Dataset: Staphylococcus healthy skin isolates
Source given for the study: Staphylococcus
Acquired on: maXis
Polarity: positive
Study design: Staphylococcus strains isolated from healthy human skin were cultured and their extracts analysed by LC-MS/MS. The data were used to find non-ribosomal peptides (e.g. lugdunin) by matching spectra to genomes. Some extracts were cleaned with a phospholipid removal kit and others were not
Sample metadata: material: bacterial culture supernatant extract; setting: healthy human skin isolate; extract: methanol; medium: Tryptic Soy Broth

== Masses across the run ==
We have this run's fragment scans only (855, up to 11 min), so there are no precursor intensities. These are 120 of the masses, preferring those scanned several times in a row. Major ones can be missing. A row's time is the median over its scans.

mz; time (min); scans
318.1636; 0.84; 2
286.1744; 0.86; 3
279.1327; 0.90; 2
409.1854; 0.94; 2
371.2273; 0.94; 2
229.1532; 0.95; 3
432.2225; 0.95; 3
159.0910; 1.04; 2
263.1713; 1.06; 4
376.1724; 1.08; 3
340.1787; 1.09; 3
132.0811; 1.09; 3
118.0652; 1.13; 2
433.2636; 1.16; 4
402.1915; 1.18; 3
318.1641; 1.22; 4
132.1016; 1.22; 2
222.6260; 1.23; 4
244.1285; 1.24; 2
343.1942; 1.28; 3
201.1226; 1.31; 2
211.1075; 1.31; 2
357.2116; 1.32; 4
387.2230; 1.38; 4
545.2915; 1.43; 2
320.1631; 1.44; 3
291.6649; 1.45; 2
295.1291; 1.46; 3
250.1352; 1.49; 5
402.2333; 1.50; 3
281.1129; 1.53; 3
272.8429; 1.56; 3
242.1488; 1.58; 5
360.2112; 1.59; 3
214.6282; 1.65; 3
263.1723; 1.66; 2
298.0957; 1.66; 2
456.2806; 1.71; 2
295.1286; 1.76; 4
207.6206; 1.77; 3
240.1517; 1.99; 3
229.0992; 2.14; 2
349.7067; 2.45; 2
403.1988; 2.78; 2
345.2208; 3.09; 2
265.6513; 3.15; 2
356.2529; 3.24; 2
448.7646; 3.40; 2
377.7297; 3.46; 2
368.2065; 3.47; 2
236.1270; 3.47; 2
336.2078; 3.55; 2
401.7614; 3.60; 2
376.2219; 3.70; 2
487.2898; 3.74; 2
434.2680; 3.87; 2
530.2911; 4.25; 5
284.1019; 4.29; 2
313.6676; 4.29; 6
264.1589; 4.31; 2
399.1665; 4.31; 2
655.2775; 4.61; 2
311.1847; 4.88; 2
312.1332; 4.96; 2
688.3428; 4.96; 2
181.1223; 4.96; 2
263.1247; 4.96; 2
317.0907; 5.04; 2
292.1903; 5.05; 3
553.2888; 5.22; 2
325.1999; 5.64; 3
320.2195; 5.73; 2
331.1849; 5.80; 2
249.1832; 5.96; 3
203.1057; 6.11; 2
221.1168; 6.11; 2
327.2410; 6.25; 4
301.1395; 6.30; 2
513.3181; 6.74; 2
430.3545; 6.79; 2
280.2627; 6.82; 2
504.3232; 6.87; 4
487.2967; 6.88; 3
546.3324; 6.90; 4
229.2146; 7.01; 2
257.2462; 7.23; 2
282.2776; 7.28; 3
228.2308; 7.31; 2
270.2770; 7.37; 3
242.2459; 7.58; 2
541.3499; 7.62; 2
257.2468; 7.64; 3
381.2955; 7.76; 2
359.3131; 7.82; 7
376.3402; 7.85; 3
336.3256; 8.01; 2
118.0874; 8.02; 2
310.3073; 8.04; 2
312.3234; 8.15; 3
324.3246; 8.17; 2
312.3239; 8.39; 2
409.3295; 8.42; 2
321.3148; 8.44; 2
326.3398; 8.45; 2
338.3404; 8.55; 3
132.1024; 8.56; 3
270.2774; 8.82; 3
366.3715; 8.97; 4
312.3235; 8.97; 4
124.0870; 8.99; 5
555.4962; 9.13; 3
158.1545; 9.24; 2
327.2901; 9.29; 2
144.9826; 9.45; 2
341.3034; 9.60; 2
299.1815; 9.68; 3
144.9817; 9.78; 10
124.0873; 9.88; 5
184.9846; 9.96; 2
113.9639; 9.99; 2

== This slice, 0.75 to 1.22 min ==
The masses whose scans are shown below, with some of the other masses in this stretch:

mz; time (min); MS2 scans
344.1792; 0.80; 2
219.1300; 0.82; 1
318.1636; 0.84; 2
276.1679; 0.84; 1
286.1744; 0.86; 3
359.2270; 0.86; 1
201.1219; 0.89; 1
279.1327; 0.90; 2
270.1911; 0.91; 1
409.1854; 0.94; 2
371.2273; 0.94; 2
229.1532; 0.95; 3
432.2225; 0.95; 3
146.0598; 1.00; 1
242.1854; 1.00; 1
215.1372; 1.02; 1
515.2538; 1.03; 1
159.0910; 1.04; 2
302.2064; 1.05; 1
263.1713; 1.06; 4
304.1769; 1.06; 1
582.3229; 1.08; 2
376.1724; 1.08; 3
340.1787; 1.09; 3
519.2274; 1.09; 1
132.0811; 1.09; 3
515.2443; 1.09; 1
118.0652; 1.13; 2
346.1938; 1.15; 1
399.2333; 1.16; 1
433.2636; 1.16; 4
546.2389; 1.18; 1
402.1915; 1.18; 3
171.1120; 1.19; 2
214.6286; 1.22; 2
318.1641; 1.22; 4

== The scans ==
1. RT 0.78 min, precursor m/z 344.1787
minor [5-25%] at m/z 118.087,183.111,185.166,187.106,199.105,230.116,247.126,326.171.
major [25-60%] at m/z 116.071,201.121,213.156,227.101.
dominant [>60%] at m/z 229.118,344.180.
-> Ion C15H26N3O6+, likely [M+H]+ of C15H25N3O6; structure open. Confidence 0.93.
Structure candidates for C15H25N3O6 [M+H]+, most likely first: Glu-Val-Pro, CC(C)C(NC(=O)C(N)CCC(=O)O)C(=O)N1CCCC1C(=O)O (0.18); other (0.82)
Assigned peaks: 344.180 C15H26N3O6+ (precursor); 326.171 C15H24N3O5+; 247.126 C10H19N2O5+; 230.116 C14H16NO2+; 229.118 C10H17N2O4+; 227.101 C10H15N2O4+; 201.121 C9H17N2O3+; 199.105 C9H15N2O3+; 187.106 C8H15N2O3+; 185.166 C10H21N2O+; 183.111 C9H15N2O2+; 118.087 C5H12NO2+; 116.071 C5H10NO2+

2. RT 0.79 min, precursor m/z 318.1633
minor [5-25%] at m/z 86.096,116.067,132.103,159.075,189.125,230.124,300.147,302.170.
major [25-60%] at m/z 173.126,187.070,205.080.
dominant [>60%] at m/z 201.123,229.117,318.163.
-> Ion C13H24N3O6+, likely [M+H]+ of C13H23N3O6; structure open. Confidence 0.97.
Assigned peaks: 318.163 C13H24N3O6+ (precursor); 229.117 C10H17N2O4+; 205.080 C7H13N2O5+; 201.123 C9H17N2O3+; 187.070 C7H11N2O4+; 159.075 C6H11N2O3+; 132.103 C6H14NO2+; 86.096 C5H12N+

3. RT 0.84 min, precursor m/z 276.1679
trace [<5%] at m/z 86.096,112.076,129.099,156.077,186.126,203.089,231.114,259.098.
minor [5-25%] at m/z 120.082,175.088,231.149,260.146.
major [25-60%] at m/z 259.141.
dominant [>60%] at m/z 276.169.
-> Best ion formula, uncertain: C15H22N3O2+. A better scan would help confirm this.

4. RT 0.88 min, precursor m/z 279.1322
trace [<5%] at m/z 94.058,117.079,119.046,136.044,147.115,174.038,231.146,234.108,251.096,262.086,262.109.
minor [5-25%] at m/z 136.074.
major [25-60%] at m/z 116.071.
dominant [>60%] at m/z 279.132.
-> Likely tyrosyl-proline, NC(Cc1ccc(O)cc1)C(=O)N1CCCC1C(=O)O or a close isomer (C14H18N2O4, [M+H]+). Confidence 0.75. Class: Carboxylic acids and derivatives.
Structure candidates for C14H18N2O4 [M+H]+, most likely first: tyrosyl-proline, NC(Cc1ccc(O)cc1)C(=O)N1CCCC1C(=O)O (0.43); other (0.57)
Assigned peaks: 279.132 C14H19N2O4+ (precursor); 262.109 C14H16NO4+; 147.115 C11H15+; 136.074 C8H10NO+; 119.046 C3H7N2O3+; 116.071 C5H10NO2+

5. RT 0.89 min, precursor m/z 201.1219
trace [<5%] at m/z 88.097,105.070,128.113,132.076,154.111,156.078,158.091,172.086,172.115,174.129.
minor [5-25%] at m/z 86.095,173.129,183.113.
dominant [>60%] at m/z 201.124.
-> Ion C9H17N2O3+, likely [M+H]+ of C9H16N2O3; structure open. Confidence 0.88. Class: Carboxylic acids and derivatives. A better scan would help confirm this.
Assigned peaks: 201.124 C9H17N2O3+ (precursor); 183.113 C9H15N2O2+; 173.129 C8H17N2O2+; 105.070 C8H9+; 86.095 C5H12N+

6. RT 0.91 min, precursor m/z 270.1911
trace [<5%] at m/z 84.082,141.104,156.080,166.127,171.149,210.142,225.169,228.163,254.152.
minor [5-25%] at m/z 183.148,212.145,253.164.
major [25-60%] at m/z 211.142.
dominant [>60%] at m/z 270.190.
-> Ion C12H24N5O2+, likely [M+H]+ of C12H23N5O2; structure open. Confidence 0.92. Class: Carboxylic acids and derivatives.
Structure candidates for C12H23N5O2 [M+H]+, most likely first: cyclo(L-Leu-Arg), CC(C)CC1NC(=O)C(CCCNC(=N)N)NC1=O (0.36); CCC(C)C1NC(=O)C(CCCNC(=N)N)NC1=O (in silico) (0.08); other (0.56)
Assigned peaks: 270.190 C12H24N5O2+ (precursor); 253.164 C12H21N4O2+; 225.169 C11H21N4O+; 183.148 C10H19N2O+; 171.149 C9H19N2O+; 84.082 C5H10N+

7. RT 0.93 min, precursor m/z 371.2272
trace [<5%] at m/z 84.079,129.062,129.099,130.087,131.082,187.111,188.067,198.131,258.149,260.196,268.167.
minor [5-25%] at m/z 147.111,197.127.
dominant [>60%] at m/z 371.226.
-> Best ion formula, uncertain: C17H31N4O5+. A better scan would help confirm this. Confidence 0.80.
Assigned peaks: 371.226 C17H31N4O5+ (precursor); 260.196 C12H26N3O3+; 258.149 C16H20NO2+; 197.127 C10H17N2O2+; 188.067 C6H10N3O4+; 187.111 C13H15O+; 131.082 C5H11N2O2+; 130.087 C6H12NO2+; 84.079 C5H10N+

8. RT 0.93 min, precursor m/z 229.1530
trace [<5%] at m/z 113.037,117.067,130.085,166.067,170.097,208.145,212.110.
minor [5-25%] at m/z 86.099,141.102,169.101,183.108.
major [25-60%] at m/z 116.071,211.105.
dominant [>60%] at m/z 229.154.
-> Ion formula C11H21N2O3+; adduct and structure open. A better scan would help confirm this.

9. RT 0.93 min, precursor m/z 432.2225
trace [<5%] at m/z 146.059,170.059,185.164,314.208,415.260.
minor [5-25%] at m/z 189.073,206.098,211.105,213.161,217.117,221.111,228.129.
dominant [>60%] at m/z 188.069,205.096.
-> [M+H]+ of C21H29N5O5; a weak lead is CC(C)CC(NC(=O)C(N)CC(N)=O)C(=O)NC(Cc1c[nH]c2ccccc12)C(=O)O or something close to it. Confidence 0.52. Class: Polypeptides.
Structure candidates for C21H29N5O5 [M+H]+, most likely first: CC(C)CC(NC(=O)C(N)CC(N)=O)C(=O)NC(Cc1c[nH]c2ccccc12)C(=O)O (0.22); CCC(C)C(NC(=O)C(N)CC(N)=O)C(=O)NC(Cc1c[nH]c2ccccc12)C(=O)O (0.07); other (0.71)
Assigned peaks: 228.129 C5H18N5O5+; 217.117 C9H17N2O4+; 205.096 C11H13N2O2+; 188.069 C11H10NO2+; 185.164 C10H21N2O+

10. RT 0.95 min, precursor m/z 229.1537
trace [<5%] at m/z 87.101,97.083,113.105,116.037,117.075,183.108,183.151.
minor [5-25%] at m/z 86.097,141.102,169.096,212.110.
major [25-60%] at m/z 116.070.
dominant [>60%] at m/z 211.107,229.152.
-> Ion C11H21N2O3+, likely [M+H]+ of C11H20N2O3; structure open. Confidence 0.92.
Assigned peaks: 229.152 C11H21N2O3+ (precursor); 183.151 C10H19N2O+; 169.096 C8H13N2O2+; 141.102 C7H13N2O+; 116.070 C5H10NO2+; 86.097 C5H12N+

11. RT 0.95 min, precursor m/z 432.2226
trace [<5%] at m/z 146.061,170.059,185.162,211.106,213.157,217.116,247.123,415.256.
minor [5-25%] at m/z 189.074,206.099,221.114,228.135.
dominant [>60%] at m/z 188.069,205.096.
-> [M+H]+ of C21H29N5O5; a weak lead is CC(C)CC(NC(=O)C(N)CC(N)=O)C(=O)NC(Cc1c[nH]c2ccccc12)C(=O)O or something close to it. Confidence 0.52. Class: Polypeptides.
Structure candidates for C21H29N5O5 [M+H]+, most likely first: CC(C)CC(NC(=O)C(N)CC(N)=O)C(=O)NC(Cc1c[nH]c2ccccc12)C(=O)O (0.22); CCC(C)C(NC(=O)C(N)CC(N)=O)C(=O)NC(Cc1c[nH]c2ccccc12)C(=O)O (0.07); other (0.71)
Assigned peaks: 228.135 C10H18N3O3+; 221.114 C8H17N2O5+; 205.096 C11H13N2O2+; 188.069 C11H10NO2+

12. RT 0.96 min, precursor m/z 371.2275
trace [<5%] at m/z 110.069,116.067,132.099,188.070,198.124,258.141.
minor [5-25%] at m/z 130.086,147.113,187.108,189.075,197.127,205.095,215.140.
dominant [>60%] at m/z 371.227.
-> Best ion formula, uncertain: C17H31N4O5+. A better scan would help confirm this. Confidence 0.77.
Assigned peaks: 371.227 C17H31N4O5+ (precursor); 258.141 C11H20N3O4+; 198.124 C9H16N3O2+; 197.127 C10H17N2O2+; 188.070 C11H10NO2+; 187.108 C8H15N2O3+; 147.113 C6H15N2O2+; 130.086 C6H12NO2+

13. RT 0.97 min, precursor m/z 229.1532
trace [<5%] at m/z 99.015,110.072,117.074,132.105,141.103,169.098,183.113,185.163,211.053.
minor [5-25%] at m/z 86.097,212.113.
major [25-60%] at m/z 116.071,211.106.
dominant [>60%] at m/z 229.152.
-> Best ion formula, uncertain: C11H21N2O3+.

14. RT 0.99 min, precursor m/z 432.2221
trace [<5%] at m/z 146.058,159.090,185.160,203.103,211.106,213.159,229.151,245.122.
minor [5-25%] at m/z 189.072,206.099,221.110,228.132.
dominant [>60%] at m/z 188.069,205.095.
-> [M+H]+ of C21H29N5O5; a weak lead is CC(C)CC(NC(=O)C(N)CC(N)=O)C(=O)NC(Cc1c[nH]c2ccccc12)C(=O)O or something close to it. Confidence 0.52. Class: Polypeptides.
Structure candidates for C21H29N5O5 [M+H]+, most likely first: CC(C)CC(NC(=O)C(N)CC(N)=O)C(=O)NC(Cc1c[nH]c2ccccc12)C(=O)O (0.22); CCC(C)C(NC(=O)C(N)CC(N)=O)C(=O)NC(Cc1c[nH]c2ccccc12)C(=O)O (0.07); other (0.71)

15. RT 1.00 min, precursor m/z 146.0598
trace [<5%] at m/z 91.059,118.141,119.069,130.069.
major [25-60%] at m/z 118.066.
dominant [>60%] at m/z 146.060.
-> Ion formula C9H8NO+; adduct and structure open. A better scan would help confirm this. Confidence 0.98.
Assigned peaks: 146.060 C9H8NO+ (precursor); 118.066 C8H8N+

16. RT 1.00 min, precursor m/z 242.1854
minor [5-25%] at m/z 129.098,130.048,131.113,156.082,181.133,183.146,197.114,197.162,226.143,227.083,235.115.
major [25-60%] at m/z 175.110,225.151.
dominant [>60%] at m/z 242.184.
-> Ion formula C12H24N3O2+; adduct and structure open. A better scan would help confirm this.

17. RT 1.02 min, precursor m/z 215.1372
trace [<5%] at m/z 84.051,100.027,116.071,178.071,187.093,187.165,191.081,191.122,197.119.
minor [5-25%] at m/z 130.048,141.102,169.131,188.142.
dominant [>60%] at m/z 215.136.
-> Neutral losses: CH2O2 to 169.131. By mass alone: 116.071 C5H10NO2+.

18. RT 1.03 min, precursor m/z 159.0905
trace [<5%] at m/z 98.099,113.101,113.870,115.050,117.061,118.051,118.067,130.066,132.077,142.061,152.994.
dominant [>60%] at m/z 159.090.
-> Best ion formula, uncertain: C10H11N2+. A better scan would help confirm this.

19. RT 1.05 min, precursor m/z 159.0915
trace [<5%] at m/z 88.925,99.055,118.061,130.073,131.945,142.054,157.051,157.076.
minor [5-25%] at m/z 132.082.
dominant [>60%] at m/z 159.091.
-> Best ion formula, uncertain: C10H11N2+.

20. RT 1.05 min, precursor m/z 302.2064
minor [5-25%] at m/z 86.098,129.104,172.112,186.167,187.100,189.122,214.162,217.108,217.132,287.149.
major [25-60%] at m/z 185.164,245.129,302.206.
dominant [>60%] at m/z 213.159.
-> Best ion formula, uncertain: C14H28N3O4+. Confidence 0.68.
Assigned peaks: 302.206 C14H28N3O4+ (precursor); 217.132 C13H17N2O+; 213.159 C11H21N2O2+; 189.122 C8H17N2O3+; 185.164 C10H21N2O+; 172.112 C12H14N+; 129.104 C6H13N2O+

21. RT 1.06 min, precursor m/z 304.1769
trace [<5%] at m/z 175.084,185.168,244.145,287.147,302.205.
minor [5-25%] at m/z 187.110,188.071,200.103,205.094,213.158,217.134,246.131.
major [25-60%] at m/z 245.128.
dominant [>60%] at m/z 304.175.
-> [M+H]+ of C15H21N5O2; a weak lead is N=C(N)NCCCC1NC(=O)C(Cc2ccccc2)NC1=O or something close to it. Confidence 0.61.
Assigned peaks: 304.175 C15H22N5O2+ (precursor); 287.147 C15H19N4O2+; 245.128 C14H17N2O2+; 244.145 C14H18N3O+; 217.134 C13H17N2O+; 188.071 C11H10NO2+

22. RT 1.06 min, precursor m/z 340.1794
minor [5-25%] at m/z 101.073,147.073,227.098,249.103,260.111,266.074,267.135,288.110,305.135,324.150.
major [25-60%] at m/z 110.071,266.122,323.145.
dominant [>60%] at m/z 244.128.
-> Best ion formula, uncertain: C18H22N5O2+. A better scan would help confirm this. Some main peaks are unassigned, so the spectrum may be mixed.

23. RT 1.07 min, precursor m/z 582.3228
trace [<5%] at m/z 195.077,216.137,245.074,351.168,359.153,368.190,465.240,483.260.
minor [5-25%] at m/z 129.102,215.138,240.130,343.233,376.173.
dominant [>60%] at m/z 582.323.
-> Ion C26H44N7O8+, likely [M+H]+ of C26H43N7O8; structure open. Confidence 0.80.
Structure candidates for C26H43N7O8 [M+H]+, most likely first: CC(C)C(NC(=O)C1CCCN1C(=O)C(CCCCN)NC(=O)C(CCC(N)=O)NC(=O)C1CCC(=O)N1)C(=O)O (in silico) (0.15); other (0.85)
Assigned peaks: 582.323 C26H44N7O8+ (precursor); 483.260 C21H35N6O7+; 465.240 C21H33N6O6+; 359.153 C14H23N4O7+; 351.168 C16H23N4O5+; 240.130 C6H18N5O5+; 216.137 C14H18NO+; 215.138 C10H19N2O3+; 195.077 C9H11N2O3+; 129.102 C6H13N2O+

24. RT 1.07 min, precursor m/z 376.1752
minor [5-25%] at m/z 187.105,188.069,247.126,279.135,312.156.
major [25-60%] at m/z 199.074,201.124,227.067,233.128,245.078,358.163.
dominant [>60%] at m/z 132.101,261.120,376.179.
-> Neutral losses: H2O to 358.163.

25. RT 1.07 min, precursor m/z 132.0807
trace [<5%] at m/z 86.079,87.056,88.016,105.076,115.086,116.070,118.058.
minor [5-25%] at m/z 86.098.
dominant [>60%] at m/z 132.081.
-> Best ion formula, uncertain: C9H10N+. A better scan would help confirm this.

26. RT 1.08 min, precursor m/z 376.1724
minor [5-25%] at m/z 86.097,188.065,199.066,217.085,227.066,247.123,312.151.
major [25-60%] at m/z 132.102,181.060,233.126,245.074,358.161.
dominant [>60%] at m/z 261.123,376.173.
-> Best ion formula, uncertain: C15H26N3O8+. A better scan would help confirm this. Confidence 0.58.
Assigned peaks: 376.173 C15H26N3O8+ (precursor); 358.161 C15H24N3O7+; 261.123 C14H17N2O3+; 245.074 C9H13N2O6+; 233.126 C13H17N2O2+; 227.066 C9H11N2O5+; 217.085 C13H13O3+; 188.065 C6H10N3O4+; 181.060 C8H9N2O3+; 132.102 C6H14NO2+; 86.097 C5H12N+

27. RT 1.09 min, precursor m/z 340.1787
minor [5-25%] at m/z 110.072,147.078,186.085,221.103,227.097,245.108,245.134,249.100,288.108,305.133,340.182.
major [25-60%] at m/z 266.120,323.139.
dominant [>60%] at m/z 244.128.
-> Best ion formula, uncertain: C18H22N5O2+. A better scan would help confirm this. Some main peaks are unassigned, so the spectrum may be mixed.

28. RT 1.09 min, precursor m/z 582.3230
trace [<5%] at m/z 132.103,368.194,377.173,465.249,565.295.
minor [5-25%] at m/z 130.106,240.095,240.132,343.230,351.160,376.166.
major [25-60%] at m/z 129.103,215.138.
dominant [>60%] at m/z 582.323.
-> Ion C26H44N7O8+, likely [M+H]+ of C26H43N7O8; structure open. Confidence 0.83.
Structure candidates for C26H43N7O8 [M+H]+, most likely first: CC(C)C(NC(=O)C1CCCN1C(=O)C(CCCCN)NC(=O)C(CCC(N)=O)NC(=O)C1CCC(=O)N1)C(=O)O (in silico) (0.15); other (0.85)
Assigned peaks: 582.323 C26H44N7O8+ (precursor); 565.295 C26H41N6O8+; 368.194 C16H26N5O5+; 351.160 C11H23N6O7+; 215.138 C10H19N2O3+; 132.103 C6H14NO2+; 129.103 C6H13N2O+

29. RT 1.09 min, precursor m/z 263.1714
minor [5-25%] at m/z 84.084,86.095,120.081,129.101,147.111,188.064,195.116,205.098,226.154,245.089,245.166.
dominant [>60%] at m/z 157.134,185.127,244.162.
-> By mass alone: 147.111 C6H15N2O2+, 86.095 C5H12N+.

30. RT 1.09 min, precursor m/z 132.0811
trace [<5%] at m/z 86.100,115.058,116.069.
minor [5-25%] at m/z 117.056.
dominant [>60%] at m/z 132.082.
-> Ion formula C9H10N+; adduct and structure open. Confidence 0.95.

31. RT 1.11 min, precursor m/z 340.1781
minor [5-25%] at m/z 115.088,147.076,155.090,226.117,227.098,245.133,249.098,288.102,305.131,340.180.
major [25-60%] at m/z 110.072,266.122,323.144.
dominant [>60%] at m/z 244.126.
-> Best ion formula, uncertain: C18H22N5O2+. A better scan would help confirm this. Some main peaks are unassigned, so the spectrum may be mixed.

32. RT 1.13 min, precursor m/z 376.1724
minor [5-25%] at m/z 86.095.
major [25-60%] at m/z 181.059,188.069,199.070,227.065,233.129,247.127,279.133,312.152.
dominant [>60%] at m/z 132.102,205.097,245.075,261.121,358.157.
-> By mass alone: 86.095 C5H12N+. Possible markers: 86.095 (leucine or isoleucine immonium).

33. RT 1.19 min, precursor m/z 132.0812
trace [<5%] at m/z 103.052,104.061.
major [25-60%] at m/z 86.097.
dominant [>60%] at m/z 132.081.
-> Ion formula C9H10N+; adduct and structure open. A better scan would help confirm this.

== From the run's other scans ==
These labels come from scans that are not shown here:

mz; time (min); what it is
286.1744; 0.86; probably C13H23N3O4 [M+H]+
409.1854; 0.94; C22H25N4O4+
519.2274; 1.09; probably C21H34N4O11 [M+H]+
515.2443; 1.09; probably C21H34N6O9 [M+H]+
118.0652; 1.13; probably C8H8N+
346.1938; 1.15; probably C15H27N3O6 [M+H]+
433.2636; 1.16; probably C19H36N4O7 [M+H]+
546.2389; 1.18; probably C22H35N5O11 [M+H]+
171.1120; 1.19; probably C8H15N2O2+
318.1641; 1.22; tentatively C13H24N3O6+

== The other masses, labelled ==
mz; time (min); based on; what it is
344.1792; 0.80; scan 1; probably C15H25N3O6 [M+H]+
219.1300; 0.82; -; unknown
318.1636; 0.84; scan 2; probably C13H23N3O6 [M+H]+
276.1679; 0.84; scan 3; tentatively C15H22N3O2+
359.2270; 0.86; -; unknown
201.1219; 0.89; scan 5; probably C9H16N2O3 [M+H]+
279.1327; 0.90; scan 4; likely tyrosyl-proline or an isomer, C14H18N2O4 [M+H]+
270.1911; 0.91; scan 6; probably C12H23N5O2 [M+H]+
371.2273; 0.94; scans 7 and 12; tentatively C17H31N4O5+
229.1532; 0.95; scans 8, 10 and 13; probably C11H20N2O3 [M+H]+
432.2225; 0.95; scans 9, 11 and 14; tentatively CC(C)CC(NC(=O)C(N)CC(N)=O)C(=O)NC(Cc1c[nH]c2ccccc12)C(=O)O or an isomer, C21H29N5O5 [M+H]+
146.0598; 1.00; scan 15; probably C9H8NO+
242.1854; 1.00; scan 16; probably C12H24N3O2+
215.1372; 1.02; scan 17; unknown
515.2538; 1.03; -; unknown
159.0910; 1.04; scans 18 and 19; tentatively C10H11N2+
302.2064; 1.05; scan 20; tentatively C14H28N3O4+
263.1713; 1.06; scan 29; unknown
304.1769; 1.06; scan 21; tentatively N=C(N)NCCCC1NC(=O)C(Cc2ccccc2)NC1=O or an isomer, C15H21N5O2 [M+H]+
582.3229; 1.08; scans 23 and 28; probably C26H43N7O8 [M+H]+
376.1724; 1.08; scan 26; tentatively C15H26N3O8+
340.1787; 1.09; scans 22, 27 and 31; tentatively C18H22N5O2+ (the spectrum may be mixed)
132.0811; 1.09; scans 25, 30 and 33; tentatively C9H10N+
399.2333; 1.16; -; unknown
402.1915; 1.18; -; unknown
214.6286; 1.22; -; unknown